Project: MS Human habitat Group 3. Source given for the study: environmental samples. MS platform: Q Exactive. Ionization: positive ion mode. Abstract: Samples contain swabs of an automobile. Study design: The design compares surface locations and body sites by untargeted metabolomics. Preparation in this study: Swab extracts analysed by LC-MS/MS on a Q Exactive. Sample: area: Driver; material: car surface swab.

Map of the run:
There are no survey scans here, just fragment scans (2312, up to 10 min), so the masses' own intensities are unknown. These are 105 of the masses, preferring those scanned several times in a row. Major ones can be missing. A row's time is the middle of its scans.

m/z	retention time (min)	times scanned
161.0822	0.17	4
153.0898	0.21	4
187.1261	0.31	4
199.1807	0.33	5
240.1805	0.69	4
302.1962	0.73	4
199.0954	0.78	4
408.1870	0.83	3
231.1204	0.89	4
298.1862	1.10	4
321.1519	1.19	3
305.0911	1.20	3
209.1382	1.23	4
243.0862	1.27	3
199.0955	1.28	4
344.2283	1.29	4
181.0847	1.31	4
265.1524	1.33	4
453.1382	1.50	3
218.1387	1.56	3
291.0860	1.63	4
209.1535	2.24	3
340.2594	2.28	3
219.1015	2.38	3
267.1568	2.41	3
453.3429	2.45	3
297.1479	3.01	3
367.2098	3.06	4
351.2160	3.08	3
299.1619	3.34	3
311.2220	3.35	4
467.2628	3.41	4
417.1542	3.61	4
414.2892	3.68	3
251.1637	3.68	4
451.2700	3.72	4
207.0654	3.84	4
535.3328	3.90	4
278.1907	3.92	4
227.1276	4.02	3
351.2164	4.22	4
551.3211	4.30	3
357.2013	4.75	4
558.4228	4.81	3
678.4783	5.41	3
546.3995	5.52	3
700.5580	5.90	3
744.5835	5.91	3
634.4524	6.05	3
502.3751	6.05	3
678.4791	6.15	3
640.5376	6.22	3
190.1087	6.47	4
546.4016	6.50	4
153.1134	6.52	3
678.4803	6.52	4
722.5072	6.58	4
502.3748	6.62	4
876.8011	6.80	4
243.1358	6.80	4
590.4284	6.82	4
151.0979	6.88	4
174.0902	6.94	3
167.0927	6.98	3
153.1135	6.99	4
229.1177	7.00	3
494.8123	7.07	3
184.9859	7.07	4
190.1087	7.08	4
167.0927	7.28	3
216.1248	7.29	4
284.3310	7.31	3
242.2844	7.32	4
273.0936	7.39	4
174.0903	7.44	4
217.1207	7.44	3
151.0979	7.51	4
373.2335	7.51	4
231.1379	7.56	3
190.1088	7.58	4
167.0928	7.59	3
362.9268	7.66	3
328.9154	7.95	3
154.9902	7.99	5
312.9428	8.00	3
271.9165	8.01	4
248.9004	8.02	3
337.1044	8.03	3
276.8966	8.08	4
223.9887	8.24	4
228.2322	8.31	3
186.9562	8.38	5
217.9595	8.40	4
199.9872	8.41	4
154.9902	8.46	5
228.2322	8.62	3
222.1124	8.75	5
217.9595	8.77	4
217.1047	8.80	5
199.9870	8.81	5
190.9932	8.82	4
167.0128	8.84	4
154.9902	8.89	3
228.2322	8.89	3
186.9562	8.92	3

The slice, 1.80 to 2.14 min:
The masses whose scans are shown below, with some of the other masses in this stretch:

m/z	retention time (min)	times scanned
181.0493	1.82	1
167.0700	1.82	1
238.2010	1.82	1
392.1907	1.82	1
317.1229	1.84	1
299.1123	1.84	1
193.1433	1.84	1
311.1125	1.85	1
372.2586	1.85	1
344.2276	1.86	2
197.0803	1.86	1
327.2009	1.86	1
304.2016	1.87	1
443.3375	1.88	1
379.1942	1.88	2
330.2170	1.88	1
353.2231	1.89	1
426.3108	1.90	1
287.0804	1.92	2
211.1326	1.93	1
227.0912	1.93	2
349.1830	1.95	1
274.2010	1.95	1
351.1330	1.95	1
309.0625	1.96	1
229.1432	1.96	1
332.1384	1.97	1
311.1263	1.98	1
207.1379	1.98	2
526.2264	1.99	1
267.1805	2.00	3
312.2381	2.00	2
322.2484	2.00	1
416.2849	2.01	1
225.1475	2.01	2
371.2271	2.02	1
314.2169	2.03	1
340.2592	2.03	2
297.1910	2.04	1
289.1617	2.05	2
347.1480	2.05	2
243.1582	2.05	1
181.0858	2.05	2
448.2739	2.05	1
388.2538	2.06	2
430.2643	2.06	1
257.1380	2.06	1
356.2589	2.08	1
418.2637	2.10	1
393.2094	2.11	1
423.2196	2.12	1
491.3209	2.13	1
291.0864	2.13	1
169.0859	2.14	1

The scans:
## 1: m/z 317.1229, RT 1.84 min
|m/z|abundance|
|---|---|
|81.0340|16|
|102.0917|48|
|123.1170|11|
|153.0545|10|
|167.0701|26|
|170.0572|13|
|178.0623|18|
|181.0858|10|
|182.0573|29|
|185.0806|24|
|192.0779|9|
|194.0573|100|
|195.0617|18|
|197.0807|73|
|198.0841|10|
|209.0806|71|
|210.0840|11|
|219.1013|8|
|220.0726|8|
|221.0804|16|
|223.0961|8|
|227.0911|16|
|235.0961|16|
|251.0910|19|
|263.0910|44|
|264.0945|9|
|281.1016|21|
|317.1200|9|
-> C14H21O8+; most likely C14H20O8 as [M+H]+. No structure assigned. Confidence 0.96.
Peak assignments:
317.1200 C14H21O8+ (precursor)
281.1016 C14H17O6+
263.0910 C14H15O5+
251.0910 C13H15O5+
235.0961 C13H15O4+
227.0911 C11H15O5+
223.0961 C12H15O4+
221.0804 C12H13O4+
219.1013 C13H15O3+
209.0806 C11H13O4+
197.0807 C10H13O4+
194.0573 C10H10O4+•
185.0806 C9H13O4+
182.0573 C9H10O4+•
181.0858 C10H13O3+
178.0623 C10H10O3+•
170.0572 C8H10O4+•
167.0701 C9H11O3+
153.0545 C8H9O3+
123.1170 C9H15+
81.0340 C5H5O+

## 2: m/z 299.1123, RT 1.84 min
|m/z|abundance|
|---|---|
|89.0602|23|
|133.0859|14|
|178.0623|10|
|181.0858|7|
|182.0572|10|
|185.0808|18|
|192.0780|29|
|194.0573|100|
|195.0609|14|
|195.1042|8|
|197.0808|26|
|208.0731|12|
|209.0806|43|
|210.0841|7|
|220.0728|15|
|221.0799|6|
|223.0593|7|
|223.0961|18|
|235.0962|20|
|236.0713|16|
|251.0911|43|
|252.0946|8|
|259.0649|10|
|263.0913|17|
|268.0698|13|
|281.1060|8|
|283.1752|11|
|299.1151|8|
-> Elutes with scan 1, and the two masses fit one molecule, C14H20O8, as [M+H]+ there and [M+H-H2O]+ here. The ion is then C14H19O7+.
Peak assignments:
299.1151 C14H19O7+ (precursor)
263.0913 C14H15O5+
251.0911 C13H15O5+
235.0962 C13H15O4+
223.0961 C12H15O4+
223.0593 C11H11O5+
221.0799 C12H13O4+
220.0728 C12H12O4+•
209.0806 C11H13O4+
208.0731 C11H12O4+•
197.0808 C10H13O4+
194.0573 C10H10O4+•
192.0780 C11H12O3+•
185.0808 C9H13O4+
182.0572 C9H10O4+•
181.0858 C10H13O3+
178.0623 C10H10O3+•
89.0602 C4H9O2+

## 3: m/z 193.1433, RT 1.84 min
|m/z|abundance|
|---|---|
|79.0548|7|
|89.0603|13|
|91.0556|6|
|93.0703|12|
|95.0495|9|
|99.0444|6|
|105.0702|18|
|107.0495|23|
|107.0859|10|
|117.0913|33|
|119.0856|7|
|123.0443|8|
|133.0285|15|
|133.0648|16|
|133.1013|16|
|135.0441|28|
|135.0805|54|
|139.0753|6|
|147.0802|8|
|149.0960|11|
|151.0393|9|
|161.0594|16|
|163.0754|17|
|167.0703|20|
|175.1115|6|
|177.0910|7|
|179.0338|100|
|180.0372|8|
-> C9H21O4+; most likely C9H20O4 as [M+H]+. No structure assigned. Much of the strong signal is not assigned to this ion.

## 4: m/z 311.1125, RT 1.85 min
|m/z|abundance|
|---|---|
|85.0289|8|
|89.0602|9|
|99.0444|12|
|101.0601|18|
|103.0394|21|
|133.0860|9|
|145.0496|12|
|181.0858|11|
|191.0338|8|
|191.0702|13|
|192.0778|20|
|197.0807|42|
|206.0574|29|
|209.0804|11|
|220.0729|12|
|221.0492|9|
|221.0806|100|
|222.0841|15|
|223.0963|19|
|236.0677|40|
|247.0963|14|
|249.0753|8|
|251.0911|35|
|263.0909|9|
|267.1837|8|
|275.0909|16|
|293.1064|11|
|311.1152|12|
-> The ion is C15H19O7+. Confidence 0.99.
Peak assignments:
311.1152 C15H19O7+ (precursor)
275.0909 C15H15O5+
263.0909 C14H15O5+
251.0911 C13H15O5+
249.0753 C13H13O5+
247.0963 C14H15O4+
236.0677 C12H12O5+•
223.0963 C12H15O4+
221.0806 C12H13O4+
220.0729 C12H12O4+•
209.0804 C11H13O4+
206.0574 C11H10O4+•
197.0807 C10H13O4+
192.0778 C11H12O3+•
191.0702 C11H11O3+
191.0338 C10H7O4+
181.0858 C10H13O3+
145.0496 C6H9O4+
103.0394 C4H7O3+
101.0601 C5H9O2+
99.0444 C5H7O2+
89.0602 C4H9O2+
85.0289 C4H5O2+

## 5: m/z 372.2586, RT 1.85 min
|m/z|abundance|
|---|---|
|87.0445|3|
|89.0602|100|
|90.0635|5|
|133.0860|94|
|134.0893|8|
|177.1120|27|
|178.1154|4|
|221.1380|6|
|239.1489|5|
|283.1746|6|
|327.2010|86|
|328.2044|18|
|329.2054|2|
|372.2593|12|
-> C16H38NO8+; most likely C16H34O8 as [M+NH4]+. No structure assigned. Confidence 0.94. Class: Organooxygen compounds.
Peak assignments:
372.2593 C16H38NO8+ (precursor)
327.2010 C14H31O8+
283.1746 C12H27O7+
239.1489 C10H23O6+
177.1120 C8H17O4+
89.0602 C4H9O2+
Structure candidates for C16H34O8 [M+NH4]+, most likely first:
CCOCCOCCOCCOCCOCCOCCOCCO 20%
other 80%

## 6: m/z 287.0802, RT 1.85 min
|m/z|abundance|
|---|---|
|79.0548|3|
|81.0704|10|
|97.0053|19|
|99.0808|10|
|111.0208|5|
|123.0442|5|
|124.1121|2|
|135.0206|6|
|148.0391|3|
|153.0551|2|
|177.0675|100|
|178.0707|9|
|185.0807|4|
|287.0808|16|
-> [M+H]+ of C9H20O6P2, probably CCC1(COP(C)(=O)OC)COP(C)(=O)OC1. Confidence 0.76. Class: Organooxygen compounds.
Peak assignments:
287.0808 C9H21O6P2+ (precursor)
177.0675 C7H14O3P+ (*CC1(CC)COP(C)(=O)OC1)
135.0206 C4H8O3P+
123.0442 C7H7O2+
111.0208 C2H8O3P+
99.0808 C6H11O+
97.0053 CH6O3P+
81.0704 C6H9+
Structure candidates for C9H20O6P2 [M+H]+, most likely first:
CCC1(COP(C)(=O)OC)COP(C)(=O)OC1 76%
other 24%

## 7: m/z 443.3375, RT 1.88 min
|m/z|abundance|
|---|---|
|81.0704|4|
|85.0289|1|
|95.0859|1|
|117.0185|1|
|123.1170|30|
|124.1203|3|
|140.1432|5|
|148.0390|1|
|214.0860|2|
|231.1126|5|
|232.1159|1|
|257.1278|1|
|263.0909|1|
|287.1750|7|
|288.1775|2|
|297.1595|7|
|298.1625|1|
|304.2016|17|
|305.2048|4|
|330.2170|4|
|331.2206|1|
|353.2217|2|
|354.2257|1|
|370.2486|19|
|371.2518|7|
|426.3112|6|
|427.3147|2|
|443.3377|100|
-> Likely CC1(C)CC(NC(=O)c2cccc(C(=O)NC3CC(C)(C)NC(C)(C)C3)c2)CC(C)(C)N1 or a close isomer (C26H42N4O2, [M+H]+). Confidence 0.74. Class: Benzene and substituted derivatives.
Peak assignments:
443.3377 C26H43N4O2+ (precursor)
426.3112 C26H40N3O2+
370.2486 C22H32N3O2+
330.2170 C19H28N3O2+
304.2016 C17H26N3O2+
287.1750 C17H23N2O2+
231.1126 C13H15N2O2+
214.0860 C13H12NO2+
148.0390 C8H6NO2+
140.1432 C9H18N+
123.1170 C9H15+
81.0704 C6H9+
Structure candidates for C26H42N4O2 [M+H]+, most likely first:
CC1(C)CC(NC(=O)c2cccc(C(=O)NC3CC(C)(C)NC(C)(C)C3)c2)CC(C)(C)N1 36%
CC1(C)CC(NC(=O)c2ccc(C(=O)NC3CC(C)(C)NC(C)(C)C3)cc2)CC(C)(C)N1 25%
other 39%

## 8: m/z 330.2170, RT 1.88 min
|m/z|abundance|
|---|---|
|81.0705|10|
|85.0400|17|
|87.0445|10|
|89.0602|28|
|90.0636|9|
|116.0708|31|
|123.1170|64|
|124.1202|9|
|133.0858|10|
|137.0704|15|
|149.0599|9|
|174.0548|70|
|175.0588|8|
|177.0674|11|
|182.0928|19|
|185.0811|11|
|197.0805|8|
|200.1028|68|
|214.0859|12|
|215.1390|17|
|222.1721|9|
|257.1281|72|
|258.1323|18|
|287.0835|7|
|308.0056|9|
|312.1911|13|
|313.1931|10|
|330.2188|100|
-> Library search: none. No formula scored well. Low-mass fragments fit 123.1170 C9H15+, 116.0708 C5H10NO2+, 89.0602 C4H9O2+, 87.0445 C4H7O2+, 85.0400 C3H5N2O+, 81.0705 C6H9+.

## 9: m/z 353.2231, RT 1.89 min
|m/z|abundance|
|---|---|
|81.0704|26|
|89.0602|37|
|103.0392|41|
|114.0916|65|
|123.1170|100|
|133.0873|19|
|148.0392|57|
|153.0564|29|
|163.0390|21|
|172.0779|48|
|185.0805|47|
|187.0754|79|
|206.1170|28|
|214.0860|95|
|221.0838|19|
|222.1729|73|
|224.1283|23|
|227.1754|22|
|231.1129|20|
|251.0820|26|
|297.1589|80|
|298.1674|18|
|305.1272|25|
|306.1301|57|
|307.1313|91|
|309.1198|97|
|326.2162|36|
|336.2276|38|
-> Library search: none. No formula scored well. Low-mass fragments fit 123.1170 C9H15+, 114.0916 C6H12NO+, 103.0392 C4H7O3+, 89.0602 C4H9O2+, 81.0704 C6H9+.

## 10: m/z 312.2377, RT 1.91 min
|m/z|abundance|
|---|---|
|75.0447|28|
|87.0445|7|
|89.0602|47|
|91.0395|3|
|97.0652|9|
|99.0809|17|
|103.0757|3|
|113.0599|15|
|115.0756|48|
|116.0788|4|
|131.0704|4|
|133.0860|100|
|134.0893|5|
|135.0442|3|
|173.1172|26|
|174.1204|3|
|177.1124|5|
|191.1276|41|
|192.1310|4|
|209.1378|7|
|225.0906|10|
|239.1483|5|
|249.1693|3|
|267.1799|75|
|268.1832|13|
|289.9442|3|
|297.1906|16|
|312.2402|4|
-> C14H34NO6+; most likely C14H30O6 as [M+NH4]+. No structure assigned. Confidence 0.76.
Peak assignments:
312.2402 C14H34NO6+ (precursor)
267.1799 C12H27O6+
239.1483 C10H23O6+
209.1378 C9H21O5+
115.0756 C6H11O2+
113.0599 C6H9O2+
99.0809 C6H11O+
97.0652 C6H9O+
89.0602 C4H9O2+
87.0445 C4H7O2+
75.0447 C3H7O2+

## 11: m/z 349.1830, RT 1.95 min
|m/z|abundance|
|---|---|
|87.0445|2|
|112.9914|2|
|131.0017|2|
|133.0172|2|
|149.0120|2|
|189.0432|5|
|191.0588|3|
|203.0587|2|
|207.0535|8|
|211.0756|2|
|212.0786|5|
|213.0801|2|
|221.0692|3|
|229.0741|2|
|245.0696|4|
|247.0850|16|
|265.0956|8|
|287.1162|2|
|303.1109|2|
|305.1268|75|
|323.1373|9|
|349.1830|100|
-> Tentative composition C14H30NaO8+. This ion alone may not settle the call.

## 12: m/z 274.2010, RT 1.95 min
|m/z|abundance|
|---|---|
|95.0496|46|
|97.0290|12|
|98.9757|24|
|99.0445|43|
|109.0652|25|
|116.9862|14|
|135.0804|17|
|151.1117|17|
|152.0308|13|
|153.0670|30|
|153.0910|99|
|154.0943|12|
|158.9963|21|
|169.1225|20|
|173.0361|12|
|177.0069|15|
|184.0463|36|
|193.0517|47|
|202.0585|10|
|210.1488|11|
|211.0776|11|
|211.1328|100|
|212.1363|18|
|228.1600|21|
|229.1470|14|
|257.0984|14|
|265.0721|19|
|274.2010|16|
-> Tentative composition C14H28NO4+.

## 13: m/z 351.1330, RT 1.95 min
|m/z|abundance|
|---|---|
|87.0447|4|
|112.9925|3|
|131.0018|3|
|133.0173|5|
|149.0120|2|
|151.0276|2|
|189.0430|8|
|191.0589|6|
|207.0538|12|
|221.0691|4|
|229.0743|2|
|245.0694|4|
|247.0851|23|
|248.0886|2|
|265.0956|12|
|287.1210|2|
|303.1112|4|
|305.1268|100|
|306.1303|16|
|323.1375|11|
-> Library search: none. No formula scored well. Neutral losses: CO to 323.1375, CH2O2 to 305.1268.

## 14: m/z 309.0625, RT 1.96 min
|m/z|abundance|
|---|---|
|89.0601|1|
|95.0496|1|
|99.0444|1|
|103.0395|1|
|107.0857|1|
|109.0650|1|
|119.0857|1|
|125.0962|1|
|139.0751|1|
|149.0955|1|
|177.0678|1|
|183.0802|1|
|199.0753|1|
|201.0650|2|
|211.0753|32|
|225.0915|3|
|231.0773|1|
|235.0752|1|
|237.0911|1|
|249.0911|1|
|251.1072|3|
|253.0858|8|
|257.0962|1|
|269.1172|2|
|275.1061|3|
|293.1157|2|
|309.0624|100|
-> Comes out with scan 6, and the two masses fit one molecule, C9H20O6P2, as [M+H]+ there and [M+Na]+ here. That would make the ion C9H20NaO6P2+.

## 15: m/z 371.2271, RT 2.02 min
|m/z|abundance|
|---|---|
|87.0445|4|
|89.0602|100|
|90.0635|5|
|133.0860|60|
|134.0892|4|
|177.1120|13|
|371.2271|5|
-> Octaethylene glycol, OCCOCCOCCOCCOCCOCCOCCOCCO; C16H34O9, [M+H]+. No standard was run. Confidence 0.92. Class: Organooxygen compounds.
Peak assignments:
371.2271 C16H35O9+ (precursor)
177.1120 C8H17O4+ (*CCOCCOCCOCCO)
89.0602 C4H9O2+ (*CCOCCO)
Structure candidates for C16H34O9 [M+H]+, most likely first:
Octaethylene glycol, OCCOCCOCCOCCOCCOCCOCCOCCO 92%
other 8%

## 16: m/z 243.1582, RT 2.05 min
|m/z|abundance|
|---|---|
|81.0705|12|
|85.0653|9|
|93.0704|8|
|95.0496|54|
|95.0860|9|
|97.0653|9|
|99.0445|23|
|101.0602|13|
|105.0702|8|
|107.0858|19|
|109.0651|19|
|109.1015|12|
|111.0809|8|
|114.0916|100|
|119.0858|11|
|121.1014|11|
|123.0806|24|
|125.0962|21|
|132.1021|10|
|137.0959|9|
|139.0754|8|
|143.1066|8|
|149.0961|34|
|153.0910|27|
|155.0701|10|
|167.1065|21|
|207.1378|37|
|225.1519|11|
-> C13H23O4+; most likely C13H22O4 as [M+H]+. No structure assigned. Confidence 0.91.
Peak assignments:
207.1378 C13H19O2+
167.1065 C10H15O2+
155.0701 C8H11O3+
153.0910 C9H13O2+
149.0961 C10H13O+
143.1066 C8H15O2+
139.0754 C8H11O2+
137.0959 C9H13O+
125.0962 C8H13O+
123.0806 C8H11O+
121.1014 C9H13+
119.0858 C9H11+
111.0809 C7H11O+
109.1015 C8H13+
109.0651 C7H9O+
107.0858 C8H11+
105.0702 C8H9+
101.0602 C5H9O2+
99.0445 C5H7O2+
97.0653 C6H9O+
95.0860 C7H11+
95.0496 C6H7O+
93.0704 C7H9+
85.0653 C5H9O+
81.0705 C6H9+

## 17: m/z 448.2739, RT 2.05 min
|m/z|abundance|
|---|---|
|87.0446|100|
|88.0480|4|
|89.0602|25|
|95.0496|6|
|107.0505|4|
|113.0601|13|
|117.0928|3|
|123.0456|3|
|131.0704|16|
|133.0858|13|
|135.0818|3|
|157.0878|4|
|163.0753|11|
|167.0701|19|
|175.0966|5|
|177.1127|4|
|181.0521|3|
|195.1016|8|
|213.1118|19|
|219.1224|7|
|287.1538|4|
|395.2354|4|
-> Tentative composition C18H42NO11+. Confidence 0.66.
Peak assignments:
219.1224 C10H19O5+
213.1118 C11H17O4+
195.1016 C11H15O3+
177.1127 C8H17O4+
175.0966 C8H15O4+
167.0701 C9H11O3+
163.0753 C10H11O2+
131.0704 C6H11O3+
113.0601 C6H9O2+
95.0496 C6H7O+
89.0602 C4H9O2+
87.0446 C4H7O2+

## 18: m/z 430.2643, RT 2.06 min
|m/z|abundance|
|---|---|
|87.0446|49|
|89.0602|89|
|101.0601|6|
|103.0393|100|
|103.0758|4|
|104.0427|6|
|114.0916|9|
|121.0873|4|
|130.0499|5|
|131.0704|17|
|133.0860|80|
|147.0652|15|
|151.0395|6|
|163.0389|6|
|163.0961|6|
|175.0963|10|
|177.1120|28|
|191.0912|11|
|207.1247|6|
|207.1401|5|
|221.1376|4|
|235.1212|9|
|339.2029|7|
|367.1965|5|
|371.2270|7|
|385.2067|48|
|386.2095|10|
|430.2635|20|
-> [M+NH4]+ of C18H36O10; a weak lead is CCOC(=O)COCCOCCOCCOCCOCCOCCOCCO or something close to it. Confidence 0.52. Class: Carboxylic acids and derivatives.
Peak assignments:
430.2635 C18H40NO10+ (precursor)
385.2067 C16H33O10+
371.2270 C16H35O9+
367.1965 C16H31O9+
339.2029 C15H31O8+
221.1376 C10H21O5+
191.0912 C8H15O5+
177.1120 C8H17O4+
175.0963 C8H15O4+
163.0961 C7H15O4+
163.0389 C9H7O3+
151.0395 C8H7O3+
147.0652 C6H11O4+
131.0704 C6H11O3+
103.0758 C5H11O2+
103.0393 C4H7O3+
101.0601 C5H9O2+
89.0602 C4H9O2+
87.0446 C4H7O2+
Structure candidates for C18H36O10 [M+NH4]+, most likely first:
CCOC(=O)COCCOCCOCCOCCOCCOCCOCCO 39%
COC(=O)CCOCCOCCOCCOCCOCCOCCOCCO 5%
other 56%

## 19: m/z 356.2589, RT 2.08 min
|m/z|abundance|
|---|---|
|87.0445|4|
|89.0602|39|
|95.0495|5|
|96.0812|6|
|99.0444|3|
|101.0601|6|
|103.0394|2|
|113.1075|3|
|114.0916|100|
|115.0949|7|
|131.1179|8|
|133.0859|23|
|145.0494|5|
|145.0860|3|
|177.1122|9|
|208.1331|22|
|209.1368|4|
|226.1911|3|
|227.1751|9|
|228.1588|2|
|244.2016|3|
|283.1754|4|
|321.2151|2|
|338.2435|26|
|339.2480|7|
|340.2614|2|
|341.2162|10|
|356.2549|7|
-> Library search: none. No formula scored well. Low-mass fragments fit 131.1179 C6H15N2O+, 114.0916 C6H12NO+, 101.0601 C5H9O2+, 96.0812 C6H10N+, 89.0602 C4H9O2+.

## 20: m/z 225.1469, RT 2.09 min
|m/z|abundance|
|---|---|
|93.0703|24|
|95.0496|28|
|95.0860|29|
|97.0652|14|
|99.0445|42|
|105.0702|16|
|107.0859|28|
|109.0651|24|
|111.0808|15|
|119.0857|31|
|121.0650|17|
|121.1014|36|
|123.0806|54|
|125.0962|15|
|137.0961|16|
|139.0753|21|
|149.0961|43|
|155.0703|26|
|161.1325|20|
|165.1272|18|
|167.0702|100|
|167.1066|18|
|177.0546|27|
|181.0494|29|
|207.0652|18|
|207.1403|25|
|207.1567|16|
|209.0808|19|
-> Elutes with scan 16, and the two masses fit one molecule, C13H22O4, as [M+H]+ there and [M+H-H2O]+ here. The ion is then C13H21O3+.
Peak assignments:
167.1066 C10H15O2+
167.0702 C9H11O3+
165.1272 C11H17O+
161.1325 C12H17+
155.0703 C8H11O3+
149.0961 C10H13O+
139.0753 C8H11O2+
137.0961 C9H13O+
125.0962 C8H13O+
123.0806 C8H11O+
121.1014 C9H13+
121.0650 C8H9O+
119.0857 C9H11+
111.0808 C7H11O+
109.0651 C7H9O+
107.0859 C8H11+
105.0702 C8H9+
99.0445 C5H7O2+
97.0652 C6H9O+
95.0860 C7H11+
95.0496 C6H7O+
93.0703 C7H9+

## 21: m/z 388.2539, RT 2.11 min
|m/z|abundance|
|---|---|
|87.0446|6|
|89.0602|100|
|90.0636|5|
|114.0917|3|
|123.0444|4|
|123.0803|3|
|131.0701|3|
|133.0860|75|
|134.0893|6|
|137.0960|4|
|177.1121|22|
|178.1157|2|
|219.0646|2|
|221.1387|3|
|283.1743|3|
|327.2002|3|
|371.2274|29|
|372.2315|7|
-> Appears at about the same time as scan 15, and the two masses fit one molecule, C16H34O9, as [M+H]+ there and [M+NH4]+ here. [M+NH4]+ of C16H34O9, probably Octaethylene glycol, OCCOCCOCCOCCOCCOCCOCCOCCO. Confidence 0.89. Class: Organooxygen compounds.
Peak assignments:
371.2274 C16H35O9+
177.1121 C8H17O4+ (*CCOCCOCCOCCO)
89.0602 C4H9O2+ (*CCOCCO)
87.0446 C4H7O2+
Structure candidates for C16H34O9 [M+NH4]+, most likely first:
Octaethylene glycol, OCCOCCOCCOCCOCCOCCOCCOCCO 89%
other 11%

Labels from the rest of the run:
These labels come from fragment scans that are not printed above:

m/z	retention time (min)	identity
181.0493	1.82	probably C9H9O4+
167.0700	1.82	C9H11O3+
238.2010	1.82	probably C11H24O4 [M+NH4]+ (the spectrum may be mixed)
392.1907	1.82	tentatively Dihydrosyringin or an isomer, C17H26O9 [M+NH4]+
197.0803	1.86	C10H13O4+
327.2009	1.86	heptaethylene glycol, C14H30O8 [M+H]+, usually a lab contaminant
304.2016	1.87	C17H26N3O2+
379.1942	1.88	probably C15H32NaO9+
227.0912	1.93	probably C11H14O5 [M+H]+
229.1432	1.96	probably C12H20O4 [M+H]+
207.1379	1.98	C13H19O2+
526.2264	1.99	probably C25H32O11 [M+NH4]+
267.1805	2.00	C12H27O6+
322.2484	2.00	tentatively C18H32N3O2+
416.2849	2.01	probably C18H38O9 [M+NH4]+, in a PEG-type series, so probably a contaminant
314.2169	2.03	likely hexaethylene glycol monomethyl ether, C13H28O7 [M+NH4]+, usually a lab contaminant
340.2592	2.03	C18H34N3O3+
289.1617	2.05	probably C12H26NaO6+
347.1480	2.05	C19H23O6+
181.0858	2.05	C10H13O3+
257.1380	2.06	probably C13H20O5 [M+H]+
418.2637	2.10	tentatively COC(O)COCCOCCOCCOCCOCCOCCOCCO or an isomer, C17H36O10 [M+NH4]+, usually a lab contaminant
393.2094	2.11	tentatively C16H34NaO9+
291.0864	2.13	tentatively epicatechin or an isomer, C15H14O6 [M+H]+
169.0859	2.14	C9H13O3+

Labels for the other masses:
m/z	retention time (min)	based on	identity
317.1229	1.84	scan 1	probably C14H20O8 [M+H]+
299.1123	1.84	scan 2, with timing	probably [M+H-H2O]+ of the molecule that gives 317.1229 (C14H20O8)
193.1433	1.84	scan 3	probably C9H20O4 [M+H]+ (the spectrum may be mixed)
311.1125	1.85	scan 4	C15H19O7+
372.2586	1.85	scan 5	probably C16H34O8 [M+NH4]+, in a PEG-type series, so probably a contaminant
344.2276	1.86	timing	probably [M+NH4]+ of the molecule that gives 327.2009 (heptaethylene glycol), usually a lab contaminant
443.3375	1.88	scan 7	likely CC1(C)CC(NC(=O)c2cccc(C(=O)NC3CC(C)(C)NC(C)(C)C3)c2)CC(C)(C)N1 or an isomer, C26H42N4O2 [M+H]+, usually a lab contaminant
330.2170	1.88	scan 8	unknown
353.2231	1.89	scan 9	unknown
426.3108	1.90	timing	probably [M+H-NH3]+ of the molecule that gives 443.3375 (C26H42N4O2), usually a lab contaminant
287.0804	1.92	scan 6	likely CCC1(COP(C)(=O)OC)COP(C)(=O)OC1, C9H20O6P2 [M+H]+, usually a lab contaminant
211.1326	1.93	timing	probably [M+H-H2O]+ of the molecule that gives 229.1432 (C12H20O4)
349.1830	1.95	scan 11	tentatively C14H30NaO8+
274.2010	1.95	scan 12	tentatively C14H28NO4+
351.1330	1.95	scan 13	unknown
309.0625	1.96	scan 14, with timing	probably [M+Na]+ of the molecule that gives 287.0804 (likely CCC1(COP(C)(=O)OC)COP(C)(=O)OC1), usually a lab contaminant
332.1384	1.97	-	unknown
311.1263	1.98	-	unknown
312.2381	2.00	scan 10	probably C14H30O6 [M+NH4]+
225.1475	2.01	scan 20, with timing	probably [M+H-H2O]+ of the molecule that gives 243.1582 (C13H22O4)
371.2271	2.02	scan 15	Octaethylene glycol, C16H34O9 [M+H]+, usually a lab contaminant
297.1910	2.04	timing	probably [M+H]+ of the molecule that gives 314.2169 (likely hexaethylene glycol monomethyl ether), usually a lab contaminant
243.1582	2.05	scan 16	probably C13H22O4 [M+H]+
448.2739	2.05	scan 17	tentatively C18H42NO11+
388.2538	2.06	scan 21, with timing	probably [M+NH4]+ of the molecule that gives 371.2271 (Octaethylene glycol), usually a lab contaminant
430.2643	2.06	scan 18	tentatively CCOC(=O)COCCOCCOCCOCCOCCOCCOCCO or an isomer, C18H36O10 [M+NH4]+, usually a lab contaminant
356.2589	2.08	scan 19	unknown
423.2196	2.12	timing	probably [M+Na]+ of the molecule that gives 418.2637 (tentatively COC(O)COCCOCCOCCOCCOCCOCCOCCO or an isomer), usually a lab contaminant
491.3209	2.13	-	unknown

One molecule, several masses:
- At 1.84 min, 2 masses probably come from one molecule, C14H20O8: 317.1229 [M+H]+ and 299.1123 [M+H-H2O]+.
- At 1.86 min, 2 masses probably come from one molecule, heptaethylene glycol (C14H30O8), usually a lab contaminant: 327.2009 [M+H]+ and 344.2276 [M+NH4]+.
- At 1.88 min, 2 masses probably come from one molecule, likely CC1(C)CC(NC(=O)c2cccc(C(=O)NC3CC(C)(C)NC(C)(C)C3)c2)CC(C)(C)N1 or an isomer (C26H42N4O2), usually a lab contaminant: 443.3375 [M+H]+ and 426.3108 [M+H-NH3]+.
- At 1.92 min, 2 masses probably come from one molecule, likely CCC1(COP(C)(=O)OC)COP(C)(=O)OC1 (C9H20O6P2), usually a lab contaminant: 287.0804 [M+H]+ and 309.0625 [M+Na]+.
- At 1.96 min, 2 masses probably come from one molecule, C12H20O4: 229.1432 [M+H]+ and 211.1326 [M+H-H2O]+.
- At 2.02 min, 2 masses probably come from one molecule, Octaethylene glycol (C16H34O9), usually a lab contaminant: 371.2271 [M+H]+ and 388.2538 [M+NH4]+.
- At 2.03 min, 2 masses probably come from one molecule, likely hexaethylene glycol monomethyl ether (C13H28O7), usually a lab contaminant: 314.2169 [M+NH4]+ and 297.1910 [M+H]+.
- At 2.05 min, 2 masses probably come from one molecule, C13H22O4: 243.1582 [M+H]+ and 225.1475 [M+H-H2O]+.
- At 2.10 min, 2 masses probably come from one molecule, tentatively COC(O)COCCOCCOCCOCCOCCOCCOCCO or an isomer (C17H36O10), usually a lab contaminant: 418.2637 [M+NH4]+ and 423.2196 [M+Na]+.